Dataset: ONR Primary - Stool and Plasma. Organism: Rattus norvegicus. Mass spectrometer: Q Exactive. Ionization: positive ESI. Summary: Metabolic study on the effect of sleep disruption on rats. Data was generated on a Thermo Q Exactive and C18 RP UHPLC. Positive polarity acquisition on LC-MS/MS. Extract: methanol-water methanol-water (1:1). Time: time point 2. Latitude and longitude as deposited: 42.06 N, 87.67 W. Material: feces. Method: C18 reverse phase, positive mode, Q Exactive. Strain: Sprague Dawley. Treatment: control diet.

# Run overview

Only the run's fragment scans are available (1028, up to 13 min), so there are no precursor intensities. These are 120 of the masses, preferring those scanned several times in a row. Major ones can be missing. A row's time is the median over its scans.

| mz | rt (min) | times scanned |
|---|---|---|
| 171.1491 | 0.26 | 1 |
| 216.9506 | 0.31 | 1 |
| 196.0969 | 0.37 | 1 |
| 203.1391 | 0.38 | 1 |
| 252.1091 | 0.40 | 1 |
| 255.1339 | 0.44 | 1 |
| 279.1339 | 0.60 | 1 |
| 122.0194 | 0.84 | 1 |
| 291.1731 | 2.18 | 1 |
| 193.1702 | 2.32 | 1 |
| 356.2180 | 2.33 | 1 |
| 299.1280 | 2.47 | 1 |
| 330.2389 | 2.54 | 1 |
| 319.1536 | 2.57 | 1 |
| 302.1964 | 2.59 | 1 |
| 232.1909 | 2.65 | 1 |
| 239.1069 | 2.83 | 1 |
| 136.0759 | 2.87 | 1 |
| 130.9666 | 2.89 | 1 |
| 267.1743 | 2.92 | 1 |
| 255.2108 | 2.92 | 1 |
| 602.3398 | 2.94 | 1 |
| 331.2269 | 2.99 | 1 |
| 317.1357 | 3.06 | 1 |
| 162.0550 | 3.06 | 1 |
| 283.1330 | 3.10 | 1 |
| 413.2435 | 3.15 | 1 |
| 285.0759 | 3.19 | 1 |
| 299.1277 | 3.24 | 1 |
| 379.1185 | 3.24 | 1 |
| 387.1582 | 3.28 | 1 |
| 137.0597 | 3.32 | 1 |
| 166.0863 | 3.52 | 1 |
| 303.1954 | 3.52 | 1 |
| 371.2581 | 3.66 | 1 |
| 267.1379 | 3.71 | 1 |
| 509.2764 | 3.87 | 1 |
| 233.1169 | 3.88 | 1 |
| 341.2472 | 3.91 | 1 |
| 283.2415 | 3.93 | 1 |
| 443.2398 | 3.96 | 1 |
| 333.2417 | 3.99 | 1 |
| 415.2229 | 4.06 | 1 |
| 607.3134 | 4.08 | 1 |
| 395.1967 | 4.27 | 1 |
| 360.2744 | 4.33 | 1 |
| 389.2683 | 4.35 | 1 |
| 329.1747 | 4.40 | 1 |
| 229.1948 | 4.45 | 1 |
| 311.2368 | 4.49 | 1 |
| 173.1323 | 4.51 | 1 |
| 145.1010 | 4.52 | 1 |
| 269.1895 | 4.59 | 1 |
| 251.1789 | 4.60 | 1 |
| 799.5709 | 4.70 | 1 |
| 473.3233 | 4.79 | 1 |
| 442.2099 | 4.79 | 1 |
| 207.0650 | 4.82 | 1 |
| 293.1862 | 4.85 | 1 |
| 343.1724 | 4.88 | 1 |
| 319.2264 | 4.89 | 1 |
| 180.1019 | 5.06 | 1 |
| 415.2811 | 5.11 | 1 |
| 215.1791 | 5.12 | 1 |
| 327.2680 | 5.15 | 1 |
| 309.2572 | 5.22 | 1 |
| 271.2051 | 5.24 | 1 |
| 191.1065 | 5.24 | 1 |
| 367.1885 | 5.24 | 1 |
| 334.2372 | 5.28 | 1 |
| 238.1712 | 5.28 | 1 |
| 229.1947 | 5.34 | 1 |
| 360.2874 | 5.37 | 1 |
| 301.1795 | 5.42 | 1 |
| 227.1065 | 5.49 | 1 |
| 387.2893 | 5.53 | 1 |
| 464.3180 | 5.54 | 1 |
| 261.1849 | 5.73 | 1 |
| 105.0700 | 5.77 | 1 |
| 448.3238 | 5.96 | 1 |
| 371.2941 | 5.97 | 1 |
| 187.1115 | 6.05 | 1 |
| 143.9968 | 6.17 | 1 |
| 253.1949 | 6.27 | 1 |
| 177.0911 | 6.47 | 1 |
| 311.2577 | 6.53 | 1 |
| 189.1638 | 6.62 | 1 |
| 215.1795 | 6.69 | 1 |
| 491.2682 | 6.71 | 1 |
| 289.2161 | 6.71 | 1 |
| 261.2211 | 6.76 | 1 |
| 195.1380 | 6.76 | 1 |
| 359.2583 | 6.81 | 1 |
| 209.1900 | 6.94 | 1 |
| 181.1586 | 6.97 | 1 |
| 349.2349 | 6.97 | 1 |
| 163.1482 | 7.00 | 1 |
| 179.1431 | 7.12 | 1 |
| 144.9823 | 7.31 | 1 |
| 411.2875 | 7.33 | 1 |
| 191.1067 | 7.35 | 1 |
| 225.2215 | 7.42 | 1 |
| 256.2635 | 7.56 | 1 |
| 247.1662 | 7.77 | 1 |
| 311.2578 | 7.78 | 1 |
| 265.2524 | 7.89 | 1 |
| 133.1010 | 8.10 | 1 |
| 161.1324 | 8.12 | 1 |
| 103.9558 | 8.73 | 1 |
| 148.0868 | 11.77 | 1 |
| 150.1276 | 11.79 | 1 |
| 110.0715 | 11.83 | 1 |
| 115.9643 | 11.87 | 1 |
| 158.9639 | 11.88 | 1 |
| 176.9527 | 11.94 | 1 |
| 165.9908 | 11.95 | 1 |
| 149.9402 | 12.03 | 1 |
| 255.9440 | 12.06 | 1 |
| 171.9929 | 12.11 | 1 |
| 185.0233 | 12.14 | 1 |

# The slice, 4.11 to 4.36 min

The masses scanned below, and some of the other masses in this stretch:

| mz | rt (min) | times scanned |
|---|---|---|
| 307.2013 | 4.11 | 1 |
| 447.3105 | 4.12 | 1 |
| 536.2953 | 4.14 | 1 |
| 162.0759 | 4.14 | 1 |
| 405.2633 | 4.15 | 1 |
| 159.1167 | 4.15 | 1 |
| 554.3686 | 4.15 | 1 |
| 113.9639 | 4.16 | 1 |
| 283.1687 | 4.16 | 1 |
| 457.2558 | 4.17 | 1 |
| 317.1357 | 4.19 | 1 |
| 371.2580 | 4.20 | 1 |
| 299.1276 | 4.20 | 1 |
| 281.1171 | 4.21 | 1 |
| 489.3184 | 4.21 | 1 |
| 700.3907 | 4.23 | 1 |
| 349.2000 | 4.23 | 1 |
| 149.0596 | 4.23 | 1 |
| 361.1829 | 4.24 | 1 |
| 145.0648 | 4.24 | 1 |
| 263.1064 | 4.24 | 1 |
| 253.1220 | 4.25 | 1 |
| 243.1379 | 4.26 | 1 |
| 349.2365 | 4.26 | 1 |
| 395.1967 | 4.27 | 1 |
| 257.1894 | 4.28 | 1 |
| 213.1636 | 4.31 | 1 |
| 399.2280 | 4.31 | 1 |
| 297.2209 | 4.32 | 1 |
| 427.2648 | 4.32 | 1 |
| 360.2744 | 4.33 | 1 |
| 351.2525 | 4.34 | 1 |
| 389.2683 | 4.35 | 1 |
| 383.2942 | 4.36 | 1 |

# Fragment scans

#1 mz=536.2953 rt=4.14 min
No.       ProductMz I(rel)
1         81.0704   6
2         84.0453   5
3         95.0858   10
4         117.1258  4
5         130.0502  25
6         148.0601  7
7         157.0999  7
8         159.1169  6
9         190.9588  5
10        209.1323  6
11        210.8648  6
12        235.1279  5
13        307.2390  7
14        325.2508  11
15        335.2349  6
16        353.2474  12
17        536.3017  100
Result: Fragments with one fitting formula: 159.1169 C12H15+, 130.0502 C5H8NO3+, 95.0858 C7H11+, 81.0704 C6H9+. No confident formula. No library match.

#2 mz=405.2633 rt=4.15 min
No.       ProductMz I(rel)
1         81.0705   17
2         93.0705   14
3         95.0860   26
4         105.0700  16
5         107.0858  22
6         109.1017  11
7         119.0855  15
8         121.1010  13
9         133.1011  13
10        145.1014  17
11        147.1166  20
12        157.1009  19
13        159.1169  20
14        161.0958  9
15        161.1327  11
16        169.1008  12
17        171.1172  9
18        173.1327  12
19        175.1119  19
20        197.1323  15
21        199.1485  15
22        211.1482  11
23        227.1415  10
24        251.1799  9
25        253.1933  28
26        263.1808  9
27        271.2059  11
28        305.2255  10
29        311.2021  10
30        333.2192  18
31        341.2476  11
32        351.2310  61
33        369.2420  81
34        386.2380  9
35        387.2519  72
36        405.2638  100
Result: Likely formula C24H36O5 ([M+H]+, ion C24H37O5+). Likely class: Steroids and steroid derivatives.
Annotated peaks: 405.2638 = C24H37O5+ precursor | 369.2420 = C24H33O3+ (loss of 2 H2O) | 341.2476 = C23H33O2+ (loss of CH2O2 + H2O) | 311.2021 = C21H27O2+ | 271.2059 = C19H27O+ (loss of C5H10O4) | 211.1482 = C16H19+ (loss of C8H18O5) | 199.1485 = C15H19+ | 197.1323 = C15H17+ | 175.1119 = C12H15O+ | 173.1327 = C13H17+ | 171.1172 = C13H15+ | 169.1008 = C13H13+ | 161.1327 = C12H17+ | 161.0958 = C11H13O+ | 159.1169 = C12H15+ | 157.1009 = C12H13+ | 147.1166 = C11H15+ | 145.1014 = C11H13+ | 133.1011 = C10H13+ | 121.1010 = C9H13+ | 119.0855 = C9H11+ | 109.1017 = C8H13+ | 107.0858 = C8H11+ | 105.0700 = C8H9+ | 95.0860 = C7H11+ | 93.0705 = C7H9+ | 81.0705 = C6H9+
Candidates for C24H36O5 [M+H]+, with the chance of each: 12alpha-hydroxy-3,7-diketocholanic acid, CC(CCC(=O)O)C1CCC2C3C(=O)CC4CC(=O)CCC4(C)C3CC(O)C12C, p=15% | 3alpha,12alpha-Dihydroxy-6-oxo-5beta-chol-7-en-24-oic Acid, CC(CCC(=O)O)C1CCC2C3=CC(=O)C4CC(O)CCC4(C)C3CC(O)C21C, p=9% | 6,7-diketolithocholic acid, CC(CCC(=O)O)C1CCC2C3C(=O)C(=O)C4CC(O)CCC4(C)C3CCC12C, p=4% | 3alpha-Hydroxy-1,7-dioxo-5beta-cholan-24-oic Acid, CC(CCC(=O)O)C1CCC2C3C(=O)CC4CC(O)CC(=O)C4(C)C3CCC12C, p=4% | 2beta,3beta-Dihydroxy-6-oxo-5alpha-chol-7-en-24-oic acid, CC(CCC(=O)O)C1CCC2C3=CC(=O)C4CC(O)C(O)CC4(C)C3CCC21C, p=3% | not listed, p=65%

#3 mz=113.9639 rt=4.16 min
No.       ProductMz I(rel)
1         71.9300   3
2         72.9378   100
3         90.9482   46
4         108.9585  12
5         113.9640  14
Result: Reads as iron adduct ion (FeC2H4NO+).

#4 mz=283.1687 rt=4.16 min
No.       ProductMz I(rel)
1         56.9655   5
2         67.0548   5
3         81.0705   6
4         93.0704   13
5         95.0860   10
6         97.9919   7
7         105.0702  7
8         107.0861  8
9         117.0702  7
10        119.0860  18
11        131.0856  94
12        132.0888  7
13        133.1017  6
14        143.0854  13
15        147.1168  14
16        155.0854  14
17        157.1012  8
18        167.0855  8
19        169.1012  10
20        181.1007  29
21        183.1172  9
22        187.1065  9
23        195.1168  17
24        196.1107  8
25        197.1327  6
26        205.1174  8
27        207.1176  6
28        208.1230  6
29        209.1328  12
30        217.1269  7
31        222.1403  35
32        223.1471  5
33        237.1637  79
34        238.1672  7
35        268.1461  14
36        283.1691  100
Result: Likely formula C19H22O2 ([M+H]+, ion C19H23O2+).
Annotated peaks: 283.1691 = C19H23O2+ precursor | 268.1461 = C18H20O2+• | 237.1637 = C18H21+ (loss of CH2O2) | 222.1403 = C17H18+• | 209.1328 = C16H17+ (loss of C3H6O2) | 207.1176 = C16H15+ (loss of C3H8O2) | 197.1327 = C15H17+ (loss of C4H6O2) | 195.1168 = C15H15+ (loss of C4H8O2) | 183.1172 = C14H15+ (loss of C5H8O2) | 181.1007 = C14H13+ (loss of C5H10O2) | 169.1012 = C13H13+ (loss of C6H10O2) | 167.0855 = C13H11+ (loss of C6H12O2) | 157.1012 = C12H13+ (loss of C7H10O2) | 155.0854 = C12H11+ (loss of C7H12O2) | 147.1168 = C11H15+ (loss of C8H8O2) | 143.0854 = C11H11+ (loss of C8H12O2) | 133.1017 = C10H13+ (loss of C9H10O2) | 131.0856 = C10H11+ (loss of C9H12O2) | 119.0860 = C9H11+ (loss of C10H12O2) | 117.0702 = C9H9+ (loss of C10H14O2) | 107.0861 = C8H11+ (loss of C11H12O2) | 105.0702 = C8H9+ (loss of C11H14O2) | 95.0860 = C7H11+ (loss of C12H12O2) | 93.0704 = C7H9+ (loss of C12H14O2) | 81.0705 = C6H9+ | 67.0548 = C5H7+

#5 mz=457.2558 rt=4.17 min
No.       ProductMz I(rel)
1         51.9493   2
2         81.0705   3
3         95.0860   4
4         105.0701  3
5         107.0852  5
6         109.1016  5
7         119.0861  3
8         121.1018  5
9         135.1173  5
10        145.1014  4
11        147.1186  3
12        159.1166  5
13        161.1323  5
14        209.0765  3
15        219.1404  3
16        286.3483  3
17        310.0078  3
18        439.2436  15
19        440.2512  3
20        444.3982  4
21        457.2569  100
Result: Likely formula C25H38O6 ([M+Na]+, ion C25H38NaO6+). Likely class: Prenol lipids.
Annotated peaks: 457.2569 = C25H38NaO6+ precursor | 161.1323 = C12H17+ | 159.1166 = C12H15+ | 145.1014 = C11H13+ | 135.1173 = C10H15+ | 121.1018 = C9H13+ | 119.0861 = C9H11+ | 109.1016 = C8H13+ | 107.0852 = C8H11+ | 105.0701 = C8H9+ | 95.0860 = C7H11+ | 81.0705 = C6H9+

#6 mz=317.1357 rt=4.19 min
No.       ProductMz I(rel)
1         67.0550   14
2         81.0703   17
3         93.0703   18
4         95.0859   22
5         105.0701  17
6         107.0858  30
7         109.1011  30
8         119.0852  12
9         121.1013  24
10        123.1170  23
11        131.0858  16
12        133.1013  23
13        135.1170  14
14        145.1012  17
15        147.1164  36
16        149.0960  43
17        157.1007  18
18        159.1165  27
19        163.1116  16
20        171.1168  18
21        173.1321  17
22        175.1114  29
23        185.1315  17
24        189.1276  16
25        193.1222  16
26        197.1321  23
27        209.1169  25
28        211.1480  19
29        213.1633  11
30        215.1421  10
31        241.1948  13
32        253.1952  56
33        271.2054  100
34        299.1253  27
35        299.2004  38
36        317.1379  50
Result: Likely formula C16H22O5 ([M+Na]+, ion C16H22NaO5+).
Annotated peaks: 317.1379 = C16H22NaO5+ precursor | 299.1253 = C16H20NaO4+ (loss of H2O) | 209.1169 = C12H17O3+ (loss of C4H5NaO2) | 197.1321 = C15H17+ | 193.1222 = C12H17O2+ (loss of C4H5NaO3) | 189.1276 = C13H17O+ (loss of C3H5NaO4) | 175.1114 = C12H15O+ (loss of C4H7NaO4) | 173.1321 = C13H17+ (loss of C3H5NaO5) | 171.1168 = C13H15+ (loss of C3H7NaO5) | 163.1116 = C11H15O+ (loss of C5H7NaO4) | 159.1165 = C12H15+ (loss of C4H7NaO5) | 157.1007 = C12H13+ (loss of C4H9NaO5) | 149.0960 = C10H13O+ (loss of C6H9NaO4) | 147.1164 = C11H15+ (loss of C5H7NaO5) | 145.1012 = C11H13+ (loss of C5H9NaO5) | 135.1170 = C10H15+ (loss of C6H7NaO5) | 133.1013 = C10H13+ (loss of C6H9NaO5) | 131.0858 = C10H11+ (loss of C6H11NaO5) | 123.1170 = C9H15+ (loss of C7H7NaO5) | 121.1013 = C9H13+ (loss of C7H9NaO5) | 119.0852 = C9H11+ (loss of C7H11NaO5) | 109.1011 = C8H13+ | 107.0858 = C8H11+ | 105.0701 = C8H9+ | 95.0859 = C7H11+ | 93.0703 = C7H9+ | 81.0703 = C6H9+ | 67.0550 = C5H7+

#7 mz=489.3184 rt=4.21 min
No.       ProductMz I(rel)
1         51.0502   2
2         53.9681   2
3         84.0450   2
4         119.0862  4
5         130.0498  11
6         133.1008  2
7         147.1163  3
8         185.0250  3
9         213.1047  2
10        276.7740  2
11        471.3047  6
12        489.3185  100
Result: Best ion formula, uncertain: C27H46NaO6+. This scan alone may not settle the call.

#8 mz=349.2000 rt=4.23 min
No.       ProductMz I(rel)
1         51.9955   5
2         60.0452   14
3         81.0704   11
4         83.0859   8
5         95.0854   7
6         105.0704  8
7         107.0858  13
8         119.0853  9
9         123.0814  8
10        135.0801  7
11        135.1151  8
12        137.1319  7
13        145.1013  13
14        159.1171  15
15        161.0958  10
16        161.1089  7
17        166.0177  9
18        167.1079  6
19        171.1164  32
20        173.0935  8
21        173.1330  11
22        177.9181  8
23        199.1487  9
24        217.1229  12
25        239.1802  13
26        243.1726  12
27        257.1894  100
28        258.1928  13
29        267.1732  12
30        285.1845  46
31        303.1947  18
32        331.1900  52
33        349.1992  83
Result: Mass differences fit H2O to 331.1900, CH2O2 to 303.1947, CH2O2 + H2O to 285.1845. Fragments with one fitting formula: 173.1330 C13H17+, 159.1171 C12H15+, 145.1013 C11H13+, 119.0853 C9H11+, 107.0858 C8H11+, 105.0704 C8H9+, 95.0854 C7H11+, 83.0859 C6H11+, 81.0704 C6H9+. No confident formula. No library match.

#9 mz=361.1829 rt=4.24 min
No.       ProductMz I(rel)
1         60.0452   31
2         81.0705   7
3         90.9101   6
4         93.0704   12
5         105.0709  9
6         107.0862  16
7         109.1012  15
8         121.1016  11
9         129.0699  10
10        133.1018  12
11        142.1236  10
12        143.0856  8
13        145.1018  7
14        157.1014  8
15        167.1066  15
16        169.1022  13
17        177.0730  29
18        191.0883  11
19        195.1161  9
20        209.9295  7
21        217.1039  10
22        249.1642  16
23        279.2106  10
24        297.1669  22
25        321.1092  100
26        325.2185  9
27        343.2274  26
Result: Mass differences fit CH2O2 + H2O to 297.1669. Fragments with one fitting formula: 157.1014 C12H13+, 145.1018 C11H13+, 143.0856 C11H11+, 133.1018 C10H13+, 129.0699 C10H9+, 121.1016 C9H13+, 109.1012 C8H13+, 107.0862 C8H11+, 93.0704 C7H9+, 81.0705 C6H9+. No confident formula. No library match.

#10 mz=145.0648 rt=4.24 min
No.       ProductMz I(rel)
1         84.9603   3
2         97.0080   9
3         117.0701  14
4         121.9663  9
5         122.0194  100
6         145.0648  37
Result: Ion formula C10H9O+; adduct and structure open. This scan alone may not settle the call. Much of the strong signal is not assigned to this ion.

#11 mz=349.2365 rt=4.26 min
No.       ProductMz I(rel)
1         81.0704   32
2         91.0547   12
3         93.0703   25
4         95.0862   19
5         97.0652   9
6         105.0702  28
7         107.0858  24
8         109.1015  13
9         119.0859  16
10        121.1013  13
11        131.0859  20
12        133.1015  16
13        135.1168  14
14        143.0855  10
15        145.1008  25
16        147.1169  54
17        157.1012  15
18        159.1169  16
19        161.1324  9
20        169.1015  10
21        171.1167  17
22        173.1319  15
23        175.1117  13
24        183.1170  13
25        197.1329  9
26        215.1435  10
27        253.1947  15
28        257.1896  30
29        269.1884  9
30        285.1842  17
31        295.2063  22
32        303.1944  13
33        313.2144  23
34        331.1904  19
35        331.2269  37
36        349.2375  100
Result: Likely formula C21H32O4 ([M+H]+, ion C21H33O4+).
Annotated peaks: 349.2375 = C21H33O4+ precursor | 331.2269 = C21H31O3+ (loss of H2O) | 295.2063 = C21H27O+ (loss of 3 H2O) | 257.1896 = C18H25O+ (loss of C3H8O3) | 253.1947 = C19H25+ | 215.1435 = C15H19O+ (loss of C6H14O3) | 183.1170 = C14H15+ | 175.1117 = C12H15O+ (loss of C9H18O3) | 173.1319 = C13H17+ (loss of C8H16O4) | 171.1167 = C13H15+ (loss of C8H18O4) | 169.1015 = C13H13+ | 161.1324 = C12H17+ (loss of C9H16O4) | 159.1169 = C12H15+ (loss of C9H18O4) | 157.1012 = C12H13+ (loss of C9H20O4) | 147.1169 = C11H15+ | 145.1008 = C11H13+ | 143.0855 = C11H11+ | 135.1168 = C10H15+ | 133.1015 = C10H13+ | 131.0859 = C10H11+ | 121.1013 = C9H13+ | 119.0859 = C9H11+ | 109.1015 = C8H13+ | 107.0858 = C8H11+ | 105.0702 = C8H9+ | 97.0652 = C6H9O+ | 95.0862 = C7H11+ | 93.0703 = C7H9+ | 91.0547 = C7H7+ | 81.0704 = C6H9+
Candidates for C21H32O4 [M+H]+, with the chance of each: Alfadolone, CC12CC(=O)C3C(CCC4CC(O)CCC43C)C1CCC2C(=O)CO, p=27% | CC(=O)C1(O)CCC2C3CCC4CC(O)CCC4(C)C3C(=O)CC21C, p=21% | CC(=O)C1CCC2C3CCC4CC(O)C(O)CC4(C)C3C(=O)CC12C, p=12% | CC(=O)C1CCC2C3CC(=O)C4CC(O)C(O)CC4(C)C3CCC12C, p=8% | not listed, p=32%

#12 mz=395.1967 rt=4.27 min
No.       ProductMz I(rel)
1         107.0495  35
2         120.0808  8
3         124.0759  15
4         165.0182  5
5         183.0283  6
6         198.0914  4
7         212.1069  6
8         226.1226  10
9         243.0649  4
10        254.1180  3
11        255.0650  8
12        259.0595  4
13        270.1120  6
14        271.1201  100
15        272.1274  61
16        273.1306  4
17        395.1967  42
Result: Best ion formula, uncertain: C23H27N2O4+. This scan alone may not settle the call.
Annotated peaks: 395.1967 = C23H27N2O4+ precursor | 271.1201 = C16H17NO3+• | 270.1120 = C16H16NO3+ (loss of C7H11NO) | 255.0650 = C15H11O4+ (loss of C8H16N2) | 226.1226 = C15H16NO+ (loss of C8H11NO3) | 212.1069 = C14H14NO+ (loss of C9H13NO3) | 198.0914 = C13H12NO+ (loss of C10H15NO3) | 165.0182 = C8H5O4+ | 124.0759 = C7H10NO+ | 120.0808 = C8H10N+ | 107.0495 = C7H7O+

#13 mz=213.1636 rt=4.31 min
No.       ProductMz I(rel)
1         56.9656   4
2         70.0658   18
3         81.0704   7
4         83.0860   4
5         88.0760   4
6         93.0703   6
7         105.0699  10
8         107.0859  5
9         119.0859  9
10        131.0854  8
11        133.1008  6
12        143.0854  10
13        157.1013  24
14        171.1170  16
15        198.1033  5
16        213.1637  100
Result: Mass differences fit C3H6 to 171.1170, C4H8 to 157.1013. Fragments with one fitting formula: 171.1170 C13H15+, 157.1013 C12H13+, 143.0854 C11H11+, 133.1008 C10H13+, 131.0854 C10H11+, 119.0859 C9H11+, 107.0859 C8H11+, 105.0699 C8H9+, 93.0703 C7H9+, 83.0860 C6H11+, 81.0704 C6H9+. No confident formula. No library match.

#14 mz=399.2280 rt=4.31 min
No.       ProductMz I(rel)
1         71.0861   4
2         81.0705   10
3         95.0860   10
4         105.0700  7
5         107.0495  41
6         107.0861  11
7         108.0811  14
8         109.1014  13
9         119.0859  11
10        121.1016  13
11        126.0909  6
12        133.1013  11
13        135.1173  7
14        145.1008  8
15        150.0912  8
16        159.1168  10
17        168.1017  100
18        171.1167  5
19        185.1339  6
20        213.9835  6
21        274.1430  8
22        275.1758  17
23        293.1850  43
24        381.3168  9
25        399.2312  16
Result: Likely formula C23H30N2O4 ([M+H]+, ion C23H31N2O4+).
Annotated peaks: 399.2312 = C23H31N2O4+ precursor | 275.1758 = C16H23N2O2+ (loss of C7H8O2) | 171.1167 = C13H15+ | 168.1017 = C9H14NO2+ | 159.1168 = C12H15+ | 150.0912 = C9H12NO+ | 145.1008 = C11H13+ | 135.1173 = C10H15+ | 133.1013 = C10H13+ | 126.0909 = C7H12NO+ | 121.1016 = C9H13+ | 119.0859 = C9H11+ | 109.1014 = C8H13+ | 108.0811 = C7H10N+ | 107.0861 = C8H11+ | 107.0495 = C7H7O+ | 105.0700 = C8H9+ | 95.0860 = C7H11+ | 81.0705 = C6H9+ | 71.0861 = C5H11+

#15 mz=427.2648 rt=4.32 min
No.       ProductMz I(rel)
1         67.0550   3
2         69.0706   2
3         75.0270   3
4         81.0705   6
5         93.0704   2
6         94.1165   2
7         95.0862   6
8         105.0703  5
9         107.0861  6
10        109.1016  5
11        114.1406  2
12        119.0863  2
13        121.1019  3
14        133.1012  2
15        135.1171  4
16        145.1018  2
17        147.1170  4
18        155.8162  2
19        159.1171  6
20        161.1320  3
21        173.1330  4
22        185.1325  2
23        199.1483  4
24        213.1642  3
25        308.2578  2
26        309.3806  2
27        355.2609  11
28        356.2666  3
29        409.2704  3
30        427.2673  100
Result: Fragments with one fitting formula: 173.1330 C13H17+, 159.1171 C12H15+, 147.1170 C11H15+, 145.1018 C11H13+, 135.1171 C10H15+, 133.1012 C10H13+, 109.1016 C8H13+, 107.0861 C8H11+, 105.0703 C8H9+, 95.0862 C7H11+, 93.0704 C7H9+, 81.0705 C6H9+. No confident formula. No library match.

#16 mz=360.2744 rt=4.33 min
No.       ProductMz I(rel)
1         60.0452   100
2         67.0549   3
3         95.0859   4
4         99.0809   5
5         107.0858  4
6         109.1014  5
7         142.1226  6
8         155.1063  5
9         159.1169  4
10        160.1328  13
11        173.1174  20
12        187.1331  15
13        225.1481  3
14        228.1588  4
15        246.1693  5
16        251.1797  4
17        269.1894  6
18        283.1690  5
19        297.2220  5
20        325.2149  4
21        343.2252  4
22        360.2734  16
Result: Likely formula C19H37NO5 ([M+H]+, ion C19H38NO5+).
Annotated peaks: 360.2734 = C19H38NO5+ precursor | 246.1693 = C12H24NO4+ (loss of C7H14O) | 187.1331 = C10H19O3+ (loss of C9H19NO2) | 173.1174 = C9H17O3+ (loss of C10H21NO2) | 160.1328 = C8H18NO2+ | 155.1063 = C9H15O2+ | 142.1226 = C8H16NO+ | 109.1014 = C8H13+ | 99.0809 = C6H11O+ | 60.0452 = C2H6NO+

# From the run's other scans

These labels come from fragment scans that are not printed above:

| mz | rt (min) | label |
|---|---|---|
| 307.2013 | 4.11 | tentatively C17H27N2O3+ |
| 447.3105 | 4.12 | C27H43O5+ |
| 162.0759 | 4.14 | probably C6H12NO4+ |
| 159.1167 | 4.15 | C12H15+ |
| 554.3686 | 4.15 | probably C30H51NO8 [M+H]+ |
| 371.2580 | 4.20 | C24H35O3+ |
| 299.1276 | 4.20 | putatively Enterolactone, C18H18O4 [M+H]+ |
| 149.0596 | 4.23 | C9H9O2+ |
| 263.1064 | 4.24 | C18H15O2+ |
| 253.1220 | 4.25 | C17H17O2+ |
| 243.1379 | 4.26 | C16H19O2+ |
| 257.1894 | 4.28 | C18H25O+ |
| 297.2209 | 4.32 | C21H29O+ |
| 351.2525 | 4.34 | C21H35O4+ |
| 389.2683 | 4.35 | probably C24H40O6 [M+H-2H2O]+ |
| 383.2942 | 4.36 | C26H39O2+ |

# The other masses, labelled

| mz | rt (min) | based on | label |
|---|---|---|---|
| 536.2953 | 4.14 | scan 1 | unassigned |
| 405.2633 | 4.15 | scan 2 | probably C24H36O5 [M+H]+ |
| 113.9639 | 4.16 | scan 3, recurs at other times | probably an iron adduct ion (perhaps background, or a peak's tail) |
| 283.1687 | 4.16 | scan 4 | probably C19H22O2 [M+H]+ |
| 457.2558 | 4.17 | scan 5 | probably C25H38O6 [M+Na]+ |
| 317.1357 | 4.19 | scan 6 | probably C16H22O5 [M+Na]+ |
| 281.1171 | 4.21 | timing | probably [M+H-H2O]+ of the molecule that gives 299.1276 (putatively Enterolactone) |
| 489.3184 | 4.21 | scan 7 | tentatively C27H46NaO6+ |
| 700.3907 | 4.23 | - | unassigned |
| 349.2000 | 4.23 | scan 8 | unassigned |
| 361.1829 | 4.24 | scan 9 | unassigned |
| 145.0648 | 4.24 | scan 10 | probably C10H9O+ (the spectrum may be mixed) |
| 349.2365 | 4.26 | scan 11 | probably C21H32O4 [M+H]+ |
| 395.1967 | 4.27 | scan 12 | tentatively C23H27N2O4+ |
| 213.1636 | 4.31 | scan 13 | unassigned |
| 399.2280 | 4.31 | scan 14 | probably C23H30N2O4 [M+H]+ |
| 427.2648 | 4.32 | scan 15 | unassigned |
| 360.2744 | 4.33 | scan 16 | probably C19H37NO5 [M+H]+ |

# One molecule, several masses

- At 4.20 min, 2 masses probably come from one molecule, putatively Enterolactone (C18H18O4): 299.1276 [M+H]+ and 281.1171 [M+H-H2O]+.